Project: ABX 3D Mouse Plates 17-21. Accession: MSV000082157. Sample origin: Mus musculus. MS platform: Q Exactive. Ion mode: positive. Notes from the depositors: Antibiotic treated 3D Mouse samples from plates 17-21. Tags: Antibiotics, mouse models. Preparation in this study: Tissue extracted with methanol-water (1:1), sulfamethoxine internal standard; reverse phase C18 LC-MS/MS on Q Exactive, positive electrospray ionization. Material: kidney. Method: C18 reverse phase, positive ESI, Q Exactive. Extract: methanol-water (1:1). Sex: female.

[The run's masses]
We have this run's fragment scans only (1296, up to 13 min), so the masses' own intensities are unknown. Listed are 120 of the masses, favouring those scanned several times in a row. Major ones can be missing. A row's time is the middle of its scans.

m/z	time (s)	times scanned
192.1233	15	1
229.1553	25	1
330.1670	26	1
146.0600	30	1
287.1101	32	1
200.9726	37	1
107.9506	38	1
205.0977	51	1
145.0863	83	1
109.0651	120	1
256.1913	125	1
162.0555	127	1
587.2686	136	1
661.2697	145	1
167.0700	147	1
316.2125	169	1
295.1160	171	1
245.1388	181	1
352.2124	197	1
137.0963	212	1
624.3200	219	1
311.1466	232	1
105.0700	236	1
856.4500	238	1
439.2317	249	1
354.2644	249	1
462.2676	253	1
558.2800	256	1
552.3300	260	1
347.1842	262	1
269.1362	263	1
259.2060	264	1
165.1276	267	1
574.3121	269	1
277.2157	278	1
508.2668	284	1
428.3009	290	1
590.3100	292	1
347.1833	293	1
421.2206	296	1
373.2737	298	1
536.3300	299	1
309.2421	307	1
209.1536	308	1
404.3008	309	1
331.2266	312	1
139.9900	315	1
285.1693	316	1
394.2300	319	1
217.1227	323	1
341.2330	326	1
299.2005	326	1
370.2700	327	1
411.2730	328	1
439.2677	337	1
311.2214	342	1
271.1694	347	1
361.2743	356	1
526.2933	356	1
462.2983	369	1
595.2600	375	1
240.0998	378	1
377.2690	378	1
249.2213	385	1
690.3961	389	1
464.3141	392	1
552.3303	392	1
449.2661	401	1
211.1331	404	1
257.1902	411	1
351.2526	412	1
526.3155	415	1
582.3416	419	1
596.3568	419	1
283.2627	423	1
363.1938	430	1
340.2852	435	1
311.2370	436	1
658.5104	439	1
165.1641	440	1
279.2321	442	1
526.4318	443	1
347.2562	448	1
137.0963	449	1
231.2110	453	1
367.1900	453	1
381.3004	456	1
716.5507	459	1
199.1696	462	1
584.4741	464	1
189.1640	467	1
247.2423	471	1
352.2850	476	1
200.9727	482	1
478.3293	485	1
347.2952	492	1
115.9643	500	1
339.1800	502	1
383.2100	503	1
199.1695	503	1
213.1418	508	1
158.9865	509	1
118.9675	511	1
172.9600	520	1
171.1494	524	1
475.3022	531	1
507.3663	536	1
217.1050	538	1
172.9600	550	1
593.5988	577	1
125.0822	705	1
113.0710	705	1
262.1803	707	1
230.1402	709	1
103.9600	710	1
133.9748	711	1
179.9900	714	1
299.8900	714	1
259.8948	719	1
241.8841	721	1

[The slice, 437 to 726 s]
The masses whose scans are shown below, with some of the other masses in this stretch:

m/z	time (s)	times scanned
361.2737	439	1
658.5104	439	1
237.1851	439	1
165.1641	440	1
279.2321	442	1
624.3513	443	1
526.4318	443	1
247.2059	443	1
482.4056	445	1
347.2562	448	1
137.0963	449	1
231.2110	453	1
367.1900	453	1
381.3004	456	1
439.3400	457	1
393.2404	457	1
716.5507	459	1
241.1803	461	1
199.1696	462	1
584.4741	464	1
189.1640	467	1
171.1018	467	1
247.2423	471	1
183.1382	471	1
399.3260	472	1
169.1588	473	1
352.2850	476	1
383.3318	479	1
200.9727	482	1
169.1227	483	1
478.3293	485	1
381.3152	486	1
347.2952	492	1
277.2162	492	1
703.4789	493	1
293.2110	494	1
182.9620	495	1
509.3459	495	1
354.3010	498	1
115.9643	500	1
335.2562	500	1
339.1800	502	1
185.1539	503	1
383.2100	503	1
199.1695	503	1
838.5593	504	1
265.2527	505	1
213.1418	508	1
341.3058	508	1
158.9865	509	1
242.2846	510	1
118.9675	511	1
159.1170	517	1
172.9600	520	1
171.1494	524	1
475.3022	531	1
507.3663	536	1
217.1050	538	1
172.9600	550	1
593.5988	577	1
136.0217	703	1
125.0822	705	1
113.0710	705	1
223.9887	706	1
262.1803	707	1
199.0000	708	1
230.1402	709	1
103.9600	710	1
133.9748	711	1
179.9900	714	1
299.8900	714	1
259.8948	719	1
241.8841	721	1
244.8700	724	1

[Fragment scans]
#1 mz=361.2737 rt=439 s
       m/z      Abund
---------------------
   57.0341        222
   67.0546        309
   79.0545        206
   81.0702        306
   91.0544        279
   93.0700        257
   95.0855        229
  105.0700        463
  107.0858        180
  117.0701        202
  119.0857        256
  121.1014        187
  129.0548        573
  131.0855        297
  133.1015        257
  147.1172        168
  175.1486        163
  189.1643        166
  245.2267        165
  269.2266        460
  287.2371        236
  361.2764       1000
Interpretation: Tentative: *OCC1CO1 with * = one 20:4 acyl chain (C23H36O3, [M+H]+). Double-bond position and branching are not determined.
Fragment ions: m/z 361.2764 precursor; m/z 269.2266 C20H29+; m/z 175.1486 C13H19+; m/z 147.1172 C11H15+; m/z 133.1015 C10H13+; m/z 131.0855 C10H11+; m/z 129.0548 C6H9O3+; m/z 121.1014 C9H13+; m/z 119.0857 C9H11+; m/z 117.0701 C9H9+; m/z 107.0858 C8H11+; m/z 105.0700 C8H9+; m/z 95.0855 C7H11+; m/z 93.0700 C7H9+; m/z 91.0544 C7H7+; m/z 81.0702 C6H9+; m/z 79.0545 C6H7+

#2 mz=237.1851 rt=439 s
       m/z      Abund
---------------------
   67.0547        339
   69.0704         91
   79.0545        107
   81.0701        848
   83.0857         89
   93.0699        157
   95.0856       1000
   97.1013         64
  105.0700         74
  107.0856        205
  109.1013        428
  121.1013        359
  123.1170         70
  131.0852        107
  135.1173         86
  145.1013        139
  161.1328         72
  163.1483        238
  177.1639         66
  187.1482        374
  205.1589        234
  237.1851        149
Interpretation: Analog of FA 18:3 methyl ester; mass difference -56.0626, -C4H8. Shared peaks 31, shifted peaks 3. So [M+H]+ of C15H24O2. Probably C4H8 fewer (shorter chain); the site is not known. The link is tentative.
Fragment ions: m/z 237.1851 precursor; m/z 205.1589 C14H21O+; m/z 187.1482 C14H19+; m/z 163.1483 C12H19+; m/z 161.1328 C12H17+; m/z 135.1173 C10H15+; m/z 123.1170 C9H15+; m/z 121.1013 C9H13+; m/z 109.1013 C8H13+; m/z 107.0856 C8H11+; m/z 105.0700 C8H9+; m/z 97.1013 C7H13+; m/z 95.0856 C7H11+; m/z 93.0699 C7H9+; m/z 83.0857 C6H11+; m/z 81.0701 C6H9+; m/z 79.0545 C6H7+; m/z 69.0704 C5H9+; m/z 67.0547 C5H7+

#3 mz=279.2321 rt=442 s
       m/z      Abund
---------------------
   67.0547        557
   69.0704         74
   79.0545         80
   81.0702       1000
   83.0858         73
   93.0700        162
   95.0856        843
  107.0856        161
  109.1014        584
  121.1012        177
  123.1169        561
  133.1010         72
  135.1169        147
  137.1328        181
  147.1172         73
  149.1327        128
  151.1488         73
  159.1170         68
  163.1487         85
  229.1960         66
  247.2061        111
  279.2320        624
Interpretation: Lipid FA 18:3 (C18H30O2, [M+H]+), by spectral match. Double-bond position and branching are not determined. Class: fatty acid.
Fragment ions: m/z 279.2320 precursor; m/z 163.1487 C12H19+; m/z 151.1488 C11H19+; m/z 149.1327 C11H17+; m/z 147.1172 C11H15+; m/z 137.1328 C10H17+; m/z 135.1169 C10H15+; m/z 133.1010 C10H13+; m/z 123.1169 C9H15+; m/z 121.1012 C9H13+; m/z 109.1014 C8H13+; m/z 107.0856 C8H11+; m/z 95.0856 C7H11+; m/z 93.0700 C7H9+; m/z 83.0858 C6H11+; m/z 81.0702 C6H9+; m/z 79.0545 C6H7+; m/z 69.0704 C5H9+; m/z 67.0547 C5H7+

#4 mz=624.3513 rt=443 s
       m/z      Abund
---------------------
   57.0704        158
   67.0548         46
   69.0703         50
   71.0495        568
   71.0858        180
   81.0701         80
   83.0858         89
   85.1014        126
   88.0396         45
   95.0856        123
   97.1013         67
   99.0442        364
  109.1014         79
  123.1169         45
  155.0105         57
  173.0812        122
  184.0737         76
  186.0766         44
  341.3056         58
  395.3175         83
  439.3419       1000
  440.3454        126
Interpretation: The ion is C29H55NO11P+. Class: Glycerophospholipids.
Fragment ions: m/z 439.3419 C26H47O5+; m/z 395.3175 C24H43O4+; m/z 341.3056 C21H41O3+; m/z 186.0766 C8H12NO4+; m/z 184.0737 C5H15NO4P+; m/z 173.0812 C8H13O4+; m/z 155.0105 C3H8O5P+; m/z 123.1169 C9H15+; m/z 109.1014 C8H13+; m/z 99.0442 C5H7O2+; m/z 97.1013 C7H13+; m/z 95.0856 C7H11+; m/z 88.0396 C3H6NO2+; m/z 85.1014 C6H13+; m/z 83.0858 C6H11+; m/z 81.0701 C6H9+; m/z 71.0858 C5H11+; m/z 71.0495 C4H7O+; m/z 69.0703 C5H9+; m/z 67.0548 C5H7+; m/z 57.0704 C4H9+

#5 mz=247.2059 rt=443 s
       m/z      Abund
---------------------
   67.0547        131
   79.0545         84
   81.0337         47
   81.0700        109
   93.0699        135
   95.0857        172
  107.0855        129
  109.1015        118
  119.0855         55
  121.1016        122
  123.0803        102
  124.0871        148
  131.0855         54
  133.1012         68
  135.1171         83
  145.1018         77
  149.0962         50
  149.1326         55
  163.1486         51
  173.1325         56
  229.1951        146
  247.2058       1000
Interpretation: The ion is C17H27O+.
Fragment ions: m/z 247.2058 precursor; m/z 229.1951 C17H25+; m/z 173.1325 C13H17+; m/z 163.1486 C12H19+; m/z 149.1326 C11H17+; m/z 149.0962 C10H13O+; m/z 145.1018 C11H13+; m/z 135.1171 C10H15+; m/z 133.1012 C10H13+; m/z 131.0855 C10H11+; m/z 123.0803 C8H11O+; m/z 121.1016 C9H13+; m/z 119.0855 C9H11+; m/z 109.1015 C8H13+; m/z 107.0855 C8H11+; m/z 95.0857 C7H11+; m/z 93.0699 C7H9+; m/z 81.0700 C6H9+; m/z 81.0337 C5H5O+; m/z 79.0545 C6H7+; m/z 67.0547 C5H7+

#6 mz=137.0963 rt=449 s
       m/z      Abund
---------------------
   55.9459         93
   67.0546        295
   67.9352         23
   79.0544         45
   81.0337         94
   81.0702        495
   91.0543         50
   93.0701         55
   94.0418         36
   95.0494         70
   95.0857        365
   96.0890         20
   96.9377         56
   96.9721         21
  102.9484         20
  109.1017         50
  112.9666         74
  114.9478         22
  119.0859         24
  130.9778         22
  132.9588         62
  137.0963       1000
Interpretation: The ion is C9H13O+. This scan alone may not settle the call.
Fragment ions: m/z 137.0963 precursor; m/z 119.0859 C9H11+; m/z 109.1017 C8H13+; m/z 95.0857 C7H11+; m/z 95.0494 C6H7O+; m/z 93.0701 C7H9+; m/z 91.0543 C7H7+; m/z 81.0702 C6H9+; m/z 81.0337 C5H5O+; m/z 79.0544 C6H7+; m/z 67.0546 C5H7+

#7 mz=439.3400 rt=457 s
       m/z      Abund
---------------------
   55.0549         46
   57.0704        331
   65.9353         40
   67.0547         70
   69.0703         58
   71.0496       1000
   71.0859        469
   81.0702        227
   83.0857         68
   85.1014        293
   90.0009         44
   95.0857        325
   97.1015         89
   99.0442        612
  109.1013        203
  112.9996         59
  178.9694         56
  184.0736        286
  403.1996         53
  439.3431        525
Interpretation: The ion is C26H47O5+.
Fragment ions: m/z 439.3431 precursor; m/z 109.1013 C8H13+; m/z 99.0442 C5H7O2+; m/z 97.1015 C7H13+; m/z 95.0857 C7H11+; m/z 85.1014 C6H13+; m/z 83.0857 C6H11+; m/z 81.0702 C6H9+; m/z 71.0859 C5H11+; m/z 71.0496 C4H7O+; m/z 69.0703 C5H9+; m/z 67.0547 C5H7+; m/z 57.0704 C4H9+; m/z 55.0549 C4H7+

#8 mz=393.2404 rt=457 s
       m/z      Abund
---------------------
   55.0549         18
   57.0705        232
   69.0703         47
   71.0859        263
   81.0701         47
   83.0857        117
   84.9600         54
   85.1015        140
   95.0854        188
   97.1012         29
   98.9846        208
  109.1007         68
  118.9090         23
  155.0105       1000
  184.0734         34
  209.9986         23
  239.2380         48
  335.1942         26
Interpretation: The ion is C19H38O6P+. Class: Glycerophospholipids.
Fragment ions: m/z 239.2380 C16H31O+; m/z 155.0105 C3H8O5P+; m/z 109.1007 C8H13+; m/z 98.9846 H4O4P+; m/z 95.0854 C7H11+; m/z 85.1015 C6H13+; m/z 83.0857 C6H11+; m/z 81.0701 C6H9+; m/z 71.0859 C5H11+; m/z 69.0703 C5H9+; m/z 57.0705 C4H9+

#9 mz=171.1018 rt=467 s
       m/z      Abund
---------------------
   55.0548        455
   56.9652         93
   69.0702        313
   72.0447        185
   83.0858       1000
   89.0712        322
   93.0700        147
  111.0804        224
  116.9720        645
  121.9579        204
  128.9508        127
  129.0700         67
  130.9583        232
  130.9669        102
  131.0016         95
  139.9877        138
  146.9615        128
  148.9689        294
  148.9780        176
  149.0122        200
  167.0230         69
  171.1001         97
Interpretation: The ion is C9H15O3+.

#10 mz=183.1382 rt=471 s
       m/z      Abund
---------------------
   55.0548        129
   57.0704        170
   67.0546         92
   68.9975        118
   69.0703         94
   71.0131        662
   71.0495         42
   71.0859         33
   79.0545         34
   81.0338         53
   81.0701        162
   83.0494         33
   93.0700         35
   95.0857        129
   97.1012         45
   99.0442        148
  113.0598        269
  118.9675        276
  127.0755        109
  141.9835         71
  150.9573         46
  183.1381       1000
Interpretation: Likely formula C11H18O2 ([M+H]+, ion C11H19O2+).
Ranked candidates for C11H18O2 [M+H]+: 2-hexyl-2,3-dihydropyran-4-one, CCCCCCC1CC(=O)C=CO1 18%; 4-hexyl-3-hydroxycyclopent-2-en-1-one, CCCCCCC1CC(=O)C=C1O 4%; 3-methyl-2-pentyl-2,3-dihydropyran-4-one, CCCCCC1OC=CC(=O)C1C 4%; 2-methyl-2-pentyl-3H-pyran-4-one, CCCCCC1(C)CC(=O)C=CO1 4%; not listed 70%
Fragment ions: m/z 183.1381 precursor; m/z 127.0755 C7H11O2+; m/z 113.0598 C6H9O2+; m/z 99.0442 C5H7O2+; m/z 97.1012 C7H13+; m/z 95.0857 C7H11+; m/z 93.0700 C7H9+; m/z 83.0494 C5H7O+; m/z 81.0701 C6H9+; m/z 81.0338 C5H5O+; m/z 79.0545 C6H7+; m/z 71.0859 C5H11+; m/z 71.0495 C4H7O+; m/z 71.0131 C3H3O2+; m/z 69.0703 C5H9+; m/z 68.9975 C3HO2+; m/z 67.0546 C5H7+; m/z 57.0704 C4H9+; m/z 55.0548 C4H7+

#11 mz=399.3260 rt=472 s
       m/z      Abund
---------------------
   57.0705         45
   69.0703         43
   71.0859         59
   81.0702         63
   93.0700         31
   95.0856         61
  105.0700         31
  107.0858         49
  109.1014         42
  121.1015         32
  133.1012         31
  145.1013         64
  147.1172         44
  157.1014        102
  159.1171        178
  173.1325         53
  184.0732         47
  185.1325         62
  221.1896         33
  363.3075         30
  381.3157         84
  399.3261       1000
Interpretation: The ion is C27H43O2+. Class: Steroids and steroid derivatives.
Fragment ions: m/z 399.3261 precursor; m/z 381.3157 C27H41O+; m/z 221.1896 C15H25O+; m/z 185.1325 C14H17+; m/z 173.1325 C13H17+; m/z 159.1171 C12H15+; m/z 157.1014 C12H13+; m/z 147.1172 C11H15+; m/z 145.1013 C11H13+; m/z 133.1012 C10H13+; m/z 121.1015 C9H13+; m/z 109.1014 C8H13+; m/z 107.0858 C8H11+; m/z 105.0700 C8H9+; m/z 95.0856 C7H11+; m/z 93.0700 C7H9+; m/z 81.0702 C6H9+; m/z 71.0859 C5H11+; m/z 69.0703 C5H9+; m/z 57.0705 C4H9+

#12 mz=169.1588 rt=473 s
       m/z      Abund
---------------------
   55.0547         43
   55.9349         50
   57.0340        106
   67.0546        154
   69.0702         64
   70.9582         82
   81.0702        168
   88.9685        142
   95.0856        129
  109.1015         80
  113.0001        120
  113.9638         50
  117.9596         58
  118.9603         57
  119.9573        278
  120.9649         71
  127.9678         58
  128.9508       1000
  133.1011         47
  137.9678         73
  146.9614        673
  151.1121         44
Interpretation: Best ion formula, uncertain: C11H21O+. This spectrum alone may not be enough to confirm it. Much of the strong signal is not assigned to this ion.

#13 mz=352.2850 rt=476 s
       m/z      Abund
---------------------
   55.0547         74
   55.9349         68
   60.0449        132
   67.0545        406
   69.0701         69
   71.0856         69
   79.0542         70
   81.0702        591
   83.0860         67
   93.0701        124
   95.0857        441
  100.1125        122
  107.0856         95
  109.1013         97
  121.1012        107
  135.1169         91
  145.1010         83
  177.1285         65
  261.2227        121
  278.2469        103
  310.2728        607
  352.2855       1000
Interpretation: The ion is C21H38NO3+.
Fragment ions: m/z 352.2855 precursor; m/z 261.2227 C18H29O+; m/z 177.1285 C12H17O+; m/z 145.1010 C11H13+; m/z 135.1169 C10H15+; m/z 121.1012 C9H13+; m/z 109.1013 C8H13+; m/z 107.0856 C8H11+; m/z 100.1125 C6H14N+; m/z 95.0857 C7H11+; m/z 93.0701 C7H9+; m/z 83.0860 C6H11+; m/z 81.0702 C6H9+; m/z 79.0542 C6H7+; m/z 71.0856 C5H11+; m/z 69.0701 C5H9+; m/z 67.0545 C5H7+; m/z 60.0449 C2H6NO+; m/z 55.0547 C4H7+

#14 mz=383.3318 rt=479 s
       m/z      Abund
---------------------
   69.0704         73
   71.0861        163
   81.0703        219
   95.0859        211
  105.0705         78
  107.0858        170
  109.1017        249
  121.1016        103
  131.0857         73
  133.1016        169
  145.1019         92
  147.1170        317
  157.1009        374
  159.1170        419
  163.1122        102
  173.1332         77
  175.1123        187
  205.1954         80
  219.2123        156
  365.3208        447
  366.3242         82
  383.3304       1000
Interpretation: The ion is C27H43O+. Class: Steroids and steroid derivatives.
Fragment ions: m/z 383.3304 precursor; m/z 365.3208 C27H41+; m/z 205.1954 C15H25+; m/z 175.1123 C12H15O+; m/z 173.1332 C13H17+; m/z 163.1122 C11H15O+; m/z 159.1170 C12H15+; m/z 157.1009 C12H13+; m/z 147.1170 C11H15+; m/z 145.1019 C11H13+; m/z 133.1016 C10H13+; m/z 131.0857 C10H11+; m/z 121.1016 C9H13+; m/z 109.1017 C8H13+; m/z 107.0858 C8H11+; m/z 105.0705 C8H9+; m/z 95.0859 C7H11+; m/z 81.0703 C6H9+; m/z 71.0861 C5H11+; m/z 69.0704 C5H9+

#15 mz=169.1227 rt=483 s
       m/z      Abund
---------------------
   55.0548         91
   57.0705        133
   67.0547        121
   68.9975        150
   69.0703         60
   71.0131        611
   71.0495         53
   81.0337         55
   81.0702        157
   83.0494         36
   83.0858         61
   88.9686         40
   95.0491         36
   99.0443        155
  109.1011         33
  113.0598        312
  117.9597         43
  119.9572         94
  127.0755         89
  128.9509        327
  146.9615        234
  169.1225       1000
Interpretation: Likely formula C10H16O2 ([M+H]+, ion C10H17O2+).
Fragment ions: m/z 169.1225 precursor; m/z 127.0755 C7H11O2+; m/z 113.0598 C6H9O2+; m/z 109.1011 C8H13+; m/z 99.0443 C5H7O2+; m/z 95.0491 C6H7O+; m/z 83.0858 C6H11+; m/z 83.0494 C5H7O+; m/z 81.0702 C6H9+; m/z 81.0337 C5H5O+; m/z 71.0495 C4H7O+; m/z 71.0131 C3H3O2+; m/z 69.0703 C5H9+; m/z 68.9975 C3HO2+; m/z 67.0547 C5H7+; m/z 57.0705 C4H9+; m/z 55.0548 C4H7+

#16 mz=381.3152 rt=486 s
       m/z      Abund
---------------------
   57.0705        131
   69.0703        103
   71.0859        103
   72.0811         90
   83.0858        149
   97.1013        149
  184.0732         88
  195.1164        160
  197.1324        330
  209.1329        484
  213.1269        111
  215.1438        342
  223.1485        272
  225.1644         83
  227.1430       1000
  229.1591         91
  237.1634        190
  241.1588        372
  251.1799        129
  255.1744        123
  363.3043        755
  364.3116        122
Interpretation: The ion is C27H41O+.
Fragment ions: m/z 364.3116 C27H40+•; m/z 363.3043 C27H39+; m/z 255.1744 C18H23O+; m/z 251.1799 C19H23+; m/z 241.1588 C17H21O+; m/z 237.1634 C18H21+; m/z 229.1591 C16H21O+; m/z 227.1430 C16H19O+; m/z 225.1644 C17H21+; m/z 223.1485 C17H19+; m/z 215.1438 C15H19O+; m/z 213.1269 C15H17O+; m/z 209.1329 C16H17+; m/z 197.1324 C15H17+; m/z 195.1164 C15H15+; m/z 97.1013 C7H13+; m/z 83.0858 C6H11+; m/z 71.0859 C5H11+; m/z 69.0703 C5H9+; m/z 57.0705 C4H9+

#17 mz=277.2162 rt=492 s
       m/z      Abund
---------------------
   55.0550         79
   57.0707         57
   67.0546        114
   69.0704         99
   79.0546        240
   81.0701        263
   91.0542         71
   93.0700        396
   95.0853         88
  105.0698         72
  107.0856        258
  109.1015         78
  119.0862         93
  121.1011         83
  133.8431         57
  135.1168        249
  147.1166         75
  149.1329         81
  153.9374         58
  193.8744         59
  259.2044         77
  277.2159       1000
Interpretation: Likely the lipid FA 18:3;O (C18H30O3, [M+H-H2O]+).
Fragment ions: m/z 277.2159 precursor; m/z 149.1329 C11H17+; m/z 147.1166 C11H15+; m/z 135.1168 C10H15+; m/z 121.1011 C9H13+; m/z 119.0862 C9H11+; m/z 109.1015 C8H13+; m/z 107.0856 C8H11+; m/z 105.0698 C8H9+; m/z 95.0853 C7H11+; m/z 93.0700 C7H9+; m/z 91.0542 C7H7+; m/z 81.0701 C6H9+; m/z 79.0546 C6H7+; m/z 69.0704 C5H9+; m/z 67.0546 C5H7+; m/z 57.0707 C4H9+; m/z 55.0550 C4H7+

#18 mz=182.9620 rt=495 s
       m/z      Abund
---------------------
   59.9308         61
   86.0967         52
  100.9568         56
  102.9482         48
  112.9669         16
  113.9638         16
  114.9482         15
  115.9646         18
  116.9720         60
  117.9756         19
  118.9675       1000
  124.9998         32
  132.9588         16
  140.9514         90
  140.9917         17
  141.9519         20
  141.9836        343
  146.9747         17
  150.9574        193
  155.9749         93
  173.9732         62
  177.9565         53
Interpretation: Likely inorganic or metal-containing ion.

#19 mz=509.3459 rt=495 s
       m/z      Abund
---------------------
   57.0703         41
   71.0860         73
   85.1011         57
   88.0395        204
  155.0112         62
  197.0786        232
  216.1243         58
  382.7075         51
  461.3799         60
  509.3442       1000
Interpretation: Likely formula C27H50O7 ([M+Na]+, ion C27H50NaO7+). This scan alone may not settle the call.
Fragment ions: m/z 509.3442 precursor; m/z 197.0786 C8H14NaO4+; m/z 85.1011 C6H13+; m/z 71.0860 C5H11+; m/z 57.0703 C4H9+

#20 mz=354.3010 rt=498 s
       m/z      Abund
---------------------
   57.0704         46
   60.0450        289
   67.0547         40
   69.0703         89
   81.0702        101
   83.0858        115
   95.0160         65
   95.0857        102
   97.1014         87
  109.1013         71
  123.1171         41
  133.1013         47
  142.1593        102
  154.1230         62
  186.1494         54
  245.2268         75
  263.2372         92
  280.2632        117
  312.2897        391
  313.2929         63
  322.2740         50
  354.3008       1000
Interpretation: The ion is C21H40NO3+. Class: Fatty Acyls.
Fragment ions: m/z 354.3008 precursor; m/z 322.2740 C20H36NO2+; m/z 312.2897 C19H38NO2+; m/z 280.2632 C18H34NO+; m/z 263.2372 C18H31O+; m/z 245.2268 C18H29+; m/z 186.1494 C10H20NO2+; m/z 154.1230 C9H16NO+; m/z 142.1593 C9H20N+; m/z 133.1013 C10H13+; m/z 123.1171 C9H15+; m/z 109.1013 C8H13+; m/z 97.1014 C7H13+; m/z 95.0857 C7H11+; m/z 83.0858 C6H11+; m/z 81.0702 C6H9+; m/z 69.0703 C5H9+; m/z 67.0547 C5H7+; m/z 60.0450 C2H6NO+; m/z 57.0704 C4H9+

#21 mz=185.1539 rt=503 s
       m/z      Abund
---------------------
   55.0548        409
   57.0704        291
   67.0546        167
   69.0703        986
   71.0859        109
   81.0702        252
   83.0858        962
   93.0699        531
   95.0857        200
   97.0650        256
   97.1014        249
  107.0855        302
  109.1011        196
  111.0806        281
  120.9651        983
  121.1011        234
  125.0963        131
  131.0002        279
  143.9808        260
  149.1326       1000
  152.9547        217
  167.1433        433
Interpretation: Tentatively delta-Undecalactone, CCCCCCC1CCCC(=O)O1 or a related isomer (C11H20O2, [M+H]+).
Ranked candidates: delta-Undecalactone, CCCCCCC1CCCC(=O)O1 as [M+H]+ 6%; 11-hydroxyundecanoic acid, O=C(O)CCCCCCCCCCO as [M+H-H2O]+ 6%; not listed 88%
Fragment ions: m/z 167.1433 C11H19O+; m/z 149.1326 C11H17+; m/z 125.0963 C8H13O+; m/z 121.1011 C9H13+; m/z 111.0806 C7H11O+; m/z 109.1011 C8H13+; m/z 107.0855 C8H11+; m/z 97.1014 C7H13+; m/z 97.0650 C6H9O+; m/z 95.0857 C7H11+; m/z 93.0699 C7H9+; m/z 83.0858 C6H11+; m/z 81.0702 C6H9+; m/z 71.0859 C5H11+; m/z 69.0703 C5H9+; m/z 67.0546 C5H7+; m/z 57.0704 C4H9+; m/z 55.0548 C4H7+

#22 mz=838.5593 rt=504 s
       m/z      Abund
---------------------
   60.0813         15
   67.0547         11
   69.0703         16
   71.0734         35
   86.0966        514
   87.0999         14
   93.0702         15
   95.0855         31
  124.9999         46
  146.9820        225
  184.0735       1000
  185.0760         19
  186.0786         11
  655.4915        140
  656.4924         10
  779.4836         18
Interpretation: The ion is C46H81NO10P+. Class: Glycerophospholipids.
Fragment ions: m/z 184.0735 C5H15NO4P+; m/z 124.9999 C2H6O4P+; m/z 86.0966 C5H12N+

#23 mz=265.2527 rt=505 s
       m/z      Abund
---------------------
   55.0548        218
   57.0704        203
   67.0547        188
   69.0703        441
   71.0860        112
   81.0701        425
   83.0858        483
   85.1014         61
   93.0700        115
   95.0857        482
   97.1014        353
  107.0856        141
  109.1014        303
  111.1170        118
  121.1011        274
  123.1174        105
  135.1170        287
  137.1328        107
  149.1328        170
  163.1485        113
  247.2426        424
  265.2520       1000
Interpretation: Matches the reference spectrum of FA 18:1: C18H34O2, ion [M+H-H2O]+. Double-bond position and branching are not determined. Belongs to fatty acid.
Fragment ions: m/z 265.2520 precursor; m/z 247.2426 C18H31+; m/z 163.1485 C12H19+; m/z 149.1328 C11H17+; m/z 137.1328 C10H17+; m/z 135.1170 C10H15+; m/z 123.1174 C9H15+; m/z 121.1011 C9H13+; m/z 111.1170 C8H15+; m/z 109.1014 C8H13+; m/z 107.0856 C8H11+; m/z 97.1014 C7H13+; m/z 95.0857 C7H11+; m/z 93.0700 C7H9+; m/z 85.1014 C6H13+; m/z 83.0858 C6H11+; m/z 81.0701 C6H9+; m/z 71.0860 C5H11+; m/z 69.0703 C5H9+; m/z 67.0547 C5H7+; m/z 57.0704 C4H9+; m/z 55.0548 C4H7+

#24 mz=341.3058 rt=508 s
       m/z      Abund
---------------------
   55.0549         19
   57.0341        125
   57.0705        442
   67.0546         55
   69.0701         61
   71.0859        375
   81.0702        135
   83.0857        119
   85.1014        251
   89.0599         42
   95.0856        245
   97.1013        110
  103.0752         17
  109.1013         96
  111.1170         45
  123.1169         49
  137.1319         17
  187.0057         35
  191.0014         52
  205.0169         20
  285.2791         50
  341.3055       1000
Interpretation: The ion is C21H41O3+. Class: Glycerolipids.
Fragment ions: m/z 341.3055 precursor; m/z 285.2791 C18H37O2+; m/z 123.1169 C9H15+; m/z 111.1170 C8H15+; m/z 109.1013 C8H13+; m/z 97.1013 C7H13+; m/z 95.0856 C7H11+; m/z 85.1014 C6H13+; m/z 83.0857 C6H11+; m/z 81.0702 C6H9+; m/z 71.0859 C5H11+; m/z 69.0701 C5H9+; m/z 67.0546 C5H7+; m/z 57.0705 C4H9+; m/z 57.0341 C3H5O+; m/z 55.0549 C4H7+

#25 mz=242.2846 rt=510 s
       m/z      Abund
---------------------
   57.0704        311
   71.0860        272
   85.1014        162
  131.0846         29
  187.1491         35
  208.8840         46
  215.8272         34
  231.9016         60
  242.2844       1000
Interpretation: The ion is C16H36N+. Class: Organonitrogen compounds.
Fragment ions: m/z 242.2844 precursor; m/z 85.1014 C6H13+; m/z 71.0860 C5H11+; m/z 57.0704 C4H9+

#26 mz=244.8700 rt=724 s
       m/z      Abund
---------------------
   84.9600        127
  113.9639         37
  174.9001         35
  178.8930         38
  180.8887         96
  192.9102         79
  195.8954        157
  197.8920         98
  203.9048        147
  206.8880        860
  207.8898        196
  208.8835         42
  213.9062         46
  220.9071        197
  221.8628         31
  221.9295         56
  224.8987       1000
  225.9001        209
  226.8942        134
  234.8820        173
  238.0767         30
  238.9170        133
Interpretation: Likely inorganic or metal-containing ion.

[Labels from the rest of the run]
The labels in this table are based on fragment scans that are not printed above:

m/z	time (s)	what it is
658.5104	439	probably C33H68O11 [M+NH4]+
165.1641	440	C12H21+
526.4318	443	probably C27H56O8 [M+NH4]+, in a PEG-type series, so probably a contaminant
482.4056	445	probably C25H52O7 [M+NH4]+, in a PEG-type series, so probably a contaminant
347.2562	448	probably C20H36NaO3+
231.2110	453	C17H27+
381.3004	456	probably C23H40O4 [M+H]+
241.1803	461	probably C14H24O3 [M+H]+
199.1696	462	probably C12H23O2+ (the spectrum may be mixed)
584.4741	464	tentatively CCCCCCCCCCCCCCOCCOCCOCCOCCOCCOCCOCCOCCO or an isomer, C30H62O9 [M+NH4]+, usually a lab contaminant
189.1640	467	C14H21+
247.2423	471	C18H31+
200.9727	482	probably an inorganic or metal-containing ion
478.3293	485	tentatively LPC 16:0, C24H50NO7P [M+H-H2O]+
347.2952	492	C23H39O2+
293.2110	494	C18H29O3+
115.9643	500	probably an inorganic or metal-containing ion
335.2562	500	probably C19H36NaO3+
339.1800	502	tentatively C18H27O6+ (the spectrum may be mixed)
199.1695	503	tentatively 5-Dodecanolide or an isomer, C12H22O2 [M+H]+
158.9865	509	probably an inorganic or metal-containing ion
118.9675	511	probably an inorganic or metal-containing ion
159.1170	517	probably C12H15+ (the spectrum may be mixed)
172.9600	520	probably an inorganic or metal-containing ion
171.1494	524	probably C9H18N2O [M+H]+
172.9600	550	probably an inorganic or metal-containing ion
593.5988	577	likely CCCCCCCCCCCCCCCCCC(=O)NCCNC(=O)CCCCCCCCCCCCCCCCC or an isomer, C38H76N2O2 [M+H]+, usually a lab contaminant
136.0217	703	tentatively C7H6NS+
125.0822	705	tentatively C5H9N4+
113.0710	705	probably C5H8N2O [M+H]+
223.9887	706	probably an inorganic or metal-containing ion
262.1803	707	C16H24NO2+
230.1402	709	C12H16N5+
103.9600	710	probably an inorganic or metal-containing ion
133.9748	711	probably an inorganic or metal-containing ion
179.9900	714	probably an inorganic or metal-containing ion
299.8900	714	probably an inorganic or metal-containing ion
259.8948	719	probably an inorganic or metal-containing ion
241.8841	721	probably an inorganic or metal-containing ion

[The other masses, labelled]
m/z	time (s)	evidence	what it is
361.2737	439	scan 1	probably C23H36O3 [M+H]+, usually a lab contaminant
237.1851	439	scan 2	probably C15H24O2 [M+H]+
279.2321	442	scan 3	putatively FA 18:3, C18H30O2 [M+H]+
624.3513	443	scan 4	C29H55NO11P+
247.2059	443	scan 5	C17H27O+
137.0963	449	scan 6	probably C9H13O+
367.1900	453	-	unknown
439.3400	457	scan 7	C26H47O5+
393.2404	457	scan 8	C19H38O6P+
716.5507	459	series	probably an ethoxylated polymer, in a series 44.026 Da apart in neutral mass
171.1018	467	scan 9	probably C9H15O3+
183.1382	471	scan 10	probably C11H18O2 [M+H]+
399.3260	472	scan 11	C27H43O2+
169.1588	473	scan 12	tentatively C11H21O+ (the spectrum may be mixed)
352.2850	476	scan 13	C21H38NO3+
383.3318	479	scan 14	C27H43O+
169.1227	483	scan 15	probably C10H16O2 [M+H]+
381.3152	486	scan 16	C27H41O+
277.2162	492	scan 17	likely FA 18:3;O, C18H30O3 [M+H-H2O]+
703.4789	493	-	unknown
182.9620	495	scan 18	probably an inorganic or metal-containing ion
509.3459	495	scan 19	probably C27H50O7 [M+Na]+
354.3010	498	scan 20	C21H40NO3+
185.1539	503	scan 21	tentatively delta-Undecalactone or an isomer, C11H20O2 [M+H]+
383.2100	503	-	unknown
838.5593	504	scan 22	C46H81NO10P+
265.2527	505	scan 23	putatively FA 18:1, C18H34O2 [M+H-H2O]+
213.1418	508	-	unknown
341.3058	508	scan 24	C21H41O3+
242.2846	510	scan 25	C16H36N+
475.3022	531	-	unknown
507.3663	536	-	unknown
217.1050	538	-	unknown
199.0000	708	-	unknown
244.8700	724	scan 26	probably an inorganic or metal-containing ion